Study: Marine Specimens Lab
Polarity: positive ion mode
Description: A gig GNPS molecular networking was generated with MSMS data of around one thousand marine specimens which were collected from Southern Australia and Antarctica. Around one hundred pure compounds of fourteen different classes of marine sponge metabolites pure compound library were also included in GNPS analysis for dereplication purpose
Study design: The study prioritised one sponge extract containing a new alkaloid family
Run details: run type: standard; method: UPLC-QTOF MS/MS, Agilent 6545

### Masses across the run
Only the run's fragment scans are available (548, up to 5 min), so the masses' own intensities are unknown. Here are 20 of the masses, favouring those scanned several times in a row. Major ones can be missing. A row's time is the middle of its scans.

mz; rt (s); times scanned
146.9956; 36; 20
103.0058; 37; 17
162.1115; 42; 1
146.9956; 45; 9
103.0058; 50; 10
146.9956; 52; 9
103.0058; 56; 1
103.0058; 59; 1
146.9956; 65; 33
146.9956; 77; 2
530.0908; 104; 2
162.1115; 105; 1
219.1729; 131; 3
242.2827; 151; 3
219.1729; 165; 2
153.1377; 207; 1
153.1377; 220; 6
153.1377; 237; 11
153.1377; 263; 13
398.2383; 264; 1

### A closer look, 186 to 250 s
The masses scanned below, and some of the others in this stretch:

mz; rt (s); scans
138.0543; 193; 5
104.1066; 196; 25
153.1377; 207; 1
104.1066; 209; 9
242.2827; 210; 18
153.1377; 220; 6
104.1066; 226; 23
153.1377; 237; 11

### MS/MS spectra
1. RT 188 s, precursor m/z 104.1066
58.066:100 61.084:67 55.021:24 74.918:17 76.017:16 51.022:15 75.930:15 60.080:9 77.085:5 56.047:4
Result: Composition C5H14NO+; not identified further. Some main peaks are unassigned, so the spectrum may be mixed.

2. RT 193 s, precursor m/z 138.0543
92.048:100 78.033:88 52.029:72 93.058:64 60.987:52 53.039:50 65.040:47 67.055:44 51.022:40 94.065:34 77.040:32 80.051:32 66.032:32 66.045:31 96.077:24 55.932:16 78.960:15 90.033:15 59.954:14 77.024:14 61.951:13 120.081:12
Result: Composition C7H8NO2+; not identified further. A better scan would help confirm this.

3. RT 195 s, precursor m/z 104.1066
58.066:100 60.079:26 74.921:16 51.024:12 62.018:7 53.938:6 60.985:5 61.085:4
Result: Composition C5H14NO+; not identified further. (p = 0.98). Class: Organonitrogen compounds. A better scan would help confirm this.
Peak assignments: 58.066 C3H8N+ loss of C2H6O

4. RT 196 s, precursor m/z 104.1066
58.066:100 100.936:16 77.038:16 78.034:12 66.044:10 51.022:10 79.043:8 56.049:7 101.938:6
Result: Composition C5H14NO+; not identified further. (p = 0.98). Class: Organonitrogen compounds. A better scan would help confirm this.
Peak assignments: 58.066 C3H8N+ loss of C2H6O | 56.049 C3H6N+

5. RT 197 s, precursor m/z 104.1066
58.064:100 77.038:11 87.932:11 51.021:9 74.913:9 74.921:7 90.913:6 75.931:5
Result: Composition C5H14NO+; not identified further. A better scan would help confirm this. (p = 0.98).
Peak assignments: 58.064 C3H8N+ loss of C2H6O

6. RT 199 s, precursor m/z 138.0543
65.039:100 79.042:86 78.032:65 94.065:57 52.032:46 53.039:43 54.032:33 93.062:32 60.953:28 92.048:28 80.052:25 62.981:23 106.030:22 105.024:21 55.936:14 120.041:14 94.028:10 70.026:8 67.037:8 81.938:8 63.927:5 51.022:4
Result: Composition C7H8NO2+; not identified further. (p = 0.98). Class: Pyridines and derivatives. A better scan would help confirm this.
Peak assignments: 106.030 C6H4NO+ loss of CH4O | 94.065 C6H8N+ loss of CO2 | 94.028 C5H4NO+ loss of C2H4O | 78.032 C5H4N+ loss of C2H4O2 | 65.039 C5H5+ loss of C2H3NO2 | 53.039 C4H5+ loss of C3H3NO2 | 51.022 C4H3+ loss of C3H5NO2

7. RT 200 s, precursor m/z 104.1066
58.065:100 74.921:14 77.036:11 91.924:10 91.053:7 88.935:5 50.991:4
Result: Likely Choline, C[N+](C)(C)CCO (C5H14NO, [M]+). (p = 0.84). Class: Organonitrogen compounds. A better scan would help confirm this.
Candidates for C5H14NO [M]+, with the chance of each: Choline, C[N+](C)(C)CCO 0.84 | other 0.16
Peak assignments: 58.065 C3H8N+ dimethyliminium

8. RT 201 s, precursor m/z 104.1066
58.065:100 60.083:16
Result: Likely Choline, C[N+](C)(C)CCO (C5H14NO, [M]+). (p = 0.90). Class: Organonitrogen compounds.
Candidates for C5H14NO [M]+, with the chance of each: Choline, C[N+](C)(C)CCO 0.90 | other 0.10
Peak assignments: 58.065 C3H8N+ dimethyliminium

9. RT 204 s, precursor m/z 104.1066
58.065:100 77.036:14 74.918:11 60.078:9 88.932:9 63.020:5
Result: Composition C5H14NO+; not identified further. A better scan would help confirm this. (p = 0.98).
Peak assignments: 58.065 C3H8N+ loss of C2H6O

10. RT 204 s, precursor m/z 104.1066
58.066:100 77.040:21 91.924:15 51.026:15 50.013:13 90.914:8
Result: Composition C5H14NO+; not identified further. A better scan would help confirm this. (p = 0.98).
Peak assignments: 58.066 C3H8N+ loss of C2H6O

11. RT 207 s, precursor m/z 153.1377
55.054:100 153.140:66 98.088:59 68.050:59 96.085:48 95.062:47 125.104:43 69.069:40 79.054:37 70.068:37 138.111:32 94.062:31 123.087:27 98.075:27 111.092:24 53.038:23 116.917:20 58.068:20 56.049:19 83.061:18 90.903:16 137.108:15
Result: Composition C9H17N2+; not identified further. Some main peaks are unassigned, so the spectrum may be mixed.

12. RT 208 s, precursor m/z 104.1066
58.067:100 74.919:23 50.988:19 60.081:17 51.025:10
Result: Composition C5H14NO+; not identified further. A better scan would help confirm this. Some main peaks are unassigned, so the spectrum may be mixed.

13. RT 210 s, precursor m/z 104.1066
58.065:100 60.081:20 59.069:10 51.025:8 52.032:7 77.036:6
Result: Composition C5H14NO+; not identified further. (p = 0.98). Class: Organonitrogen compounds. A better scan would help confirm this.
Peak assignments: 60.081 C3H10N+ loss of C2H4O | 58.065 C3H8N+ loss of C2H6O

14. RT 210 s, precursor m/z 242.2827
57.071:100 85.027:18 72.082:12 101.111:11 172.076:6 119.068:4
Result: Composition C16H36N+; not identified further. (p = 0.98). Class: Organonitrogen compounds. A better scan would help confirm this.
Peak assignments: 57.071 C4H9+

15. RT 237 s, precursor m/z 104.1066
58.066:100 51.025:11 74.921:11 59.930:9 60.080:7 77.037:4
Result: Composition C5H14NO+; not identified further. (p = 1.00).
Peak assignments: 60.080 C3H10N+ loss of C2H4O | 58.066 C3H8N+ loss of C2H6O

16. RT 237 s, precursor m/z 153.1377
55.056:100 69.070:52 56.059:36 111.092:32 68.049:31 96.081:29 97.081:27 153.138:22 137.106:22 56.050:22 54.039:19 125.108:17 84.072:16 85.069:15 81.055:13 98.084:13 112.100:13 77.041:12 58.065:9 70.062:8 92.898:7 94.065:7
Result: Composition C9H17N2+; not identified further. (p = 1.00). Class: Azepanes.
Peak assignments: 153.138 precursor | 137.106 C8H13N2+ loss of CH4 | 125.108 C7H13N2+ loss of C2H4 | 111.092 C6H11N2+ loss of C3H6 | 96.081 C6H10N+ loss of C3H7N | 94.065 C6H8N+ loss of C3H9N | 69.070 C5H9+ loss of C4H8N2 | 68.049 C4H6N+ loss of C5H11N | 56.050 C3H6N+ loss of C6H11N | 55.056 C4H7+ loss of C5H10N2

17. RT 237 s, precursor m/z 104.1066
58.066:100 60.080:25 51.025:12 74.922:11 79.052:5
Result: Composition C5H14NO+; not identified further. (p = 1.00). Class: Organonitrogen compounds.
Peak assignments: 60.080 C3H10N+ loss of C2H4O | 58.066 C3H8N+ loss of C2H6O

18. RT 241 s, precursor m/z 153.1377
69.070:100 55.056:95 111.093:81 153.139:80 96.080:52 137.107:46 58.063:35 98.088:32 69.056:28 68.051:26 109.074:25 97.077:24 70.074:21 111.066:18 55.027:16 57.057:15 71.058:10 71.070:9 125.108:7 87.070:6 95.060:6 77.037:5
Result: Composition C9H17N2+; not identified further. (p = 1.00). Class: Azepanes.
Peak assignments: 153.139 precursor | 137.107 C8H13N2+ loss of CH4 | 125.108 C7H13N2+ loss of C2H4 | 111.093 C6H11N2+ loss of C3H6 | 97.077 C5H9N2+ loss of C4H8 | 96.080 C6H10N+ loss of C3H7N | 95.060 C5H7N2+ loss of C4H10 | 77.037 C6H5+ | 69.070 C5H9+ loss of C4H8N2 | 68.051 C4H6N+ loss of C5H11N

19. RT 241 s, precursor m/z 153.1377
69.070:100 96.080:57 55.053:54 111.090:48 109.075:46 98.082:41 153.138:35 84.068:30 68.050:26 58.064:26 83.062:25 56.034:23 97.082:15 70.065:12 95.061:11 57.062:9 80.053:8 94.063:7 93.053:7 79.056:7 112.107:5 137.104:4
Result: Composition C9H17N2+; not identified further. (p = 1.00).
Peak assignments: 153.138 precursor | 111.090 C6H11N2+ loss of C3H6 | 109.075 C6H9N2+ loss of C3H8 | 96.080 C6H10N+ loss of C3H7N | 95.061 C5H7N2+ loss of C4H10 | 70.065 C4H8N+ loss of C5H9N | 69.070 C5H9+ loss of C4H8N2 | 68.050 C4H6N+ loss of C5H11N | 58.064 C3H8N+ loss of C6H9N | 55.053 C4H7+ loss of C5H10N2

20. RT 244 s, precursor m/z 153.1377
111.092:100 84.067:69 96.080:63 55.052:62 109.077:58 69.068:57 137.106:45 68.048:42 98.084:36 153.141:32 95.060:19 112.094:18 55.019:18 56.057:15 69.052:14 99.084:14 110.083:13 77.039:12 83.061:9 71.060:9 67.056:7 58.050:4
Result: Composition C9H17N2+; not identified further. (p = 1.00).
Peak assignments: 137.106 C8H13N2+ loss of CH4 | 111.092 C6H11N2+ loss of C3H6 | 109.077 C6H9N2+ loss of C3H8 | 96.080 C6H10N+ loss of C3H7N | 95.060 C5H7N2+ loss of C4H10 | 83.061 C4H7N2+ loss of C5H10 | 77.039 C6H5+ | 71.060 C3H7N2+ loss of C6H10

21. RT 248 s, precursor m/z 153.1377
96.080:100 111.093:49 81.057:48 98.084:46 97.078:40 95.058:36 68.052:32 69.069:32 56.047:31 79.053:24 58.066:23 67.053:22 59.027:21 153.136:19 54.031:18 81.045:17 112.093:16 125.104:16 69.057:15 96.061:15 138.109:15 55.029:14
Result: Composition C9H17N2+; not identified further. (p = 0.99).
Peak assignments: 111.093 C6H11N2+ loss of C3H6 | 96.080 C6H10N+ loss of C3H7N | 81.045 C4H5N2+ loss of C5H12 | 79.053 C6H7+ loss of C3H10N2 | 69.069 C5H9+ loss of C4H8N2 | 67.053 C5H7+ loss of C4H10N2 | 58.066 C3H8N+ loss of C6H9N | 55.029 C2H3N2+ loss of C7H14

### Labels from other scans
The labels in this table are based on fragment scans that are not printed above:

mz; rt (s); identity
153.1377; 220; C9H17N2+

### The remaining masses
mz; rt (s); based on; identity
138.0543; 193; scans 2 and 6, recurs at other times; probably C7H8NO2+ (perhaps background, or a peak's tail)
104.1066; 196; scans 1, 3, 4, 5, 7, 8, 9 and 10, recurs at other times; likely Choline, C5H14NO [M]+ (perhaps background, or a peak's tail)
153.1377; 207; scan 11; probably C9H17N2+ (the spectrum may be mixed)
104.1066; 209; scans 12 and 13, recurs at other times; probably C5H14NO+ (the spectrum may be mixed) (perhaps background, or a peak's tail)
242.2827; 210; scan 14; probably C16H36N+
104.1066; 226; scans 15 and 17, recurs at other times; C5H14NO+ (perhaps background, or a peak's tail)
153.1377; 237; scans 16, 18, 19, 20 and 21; C9H17N2+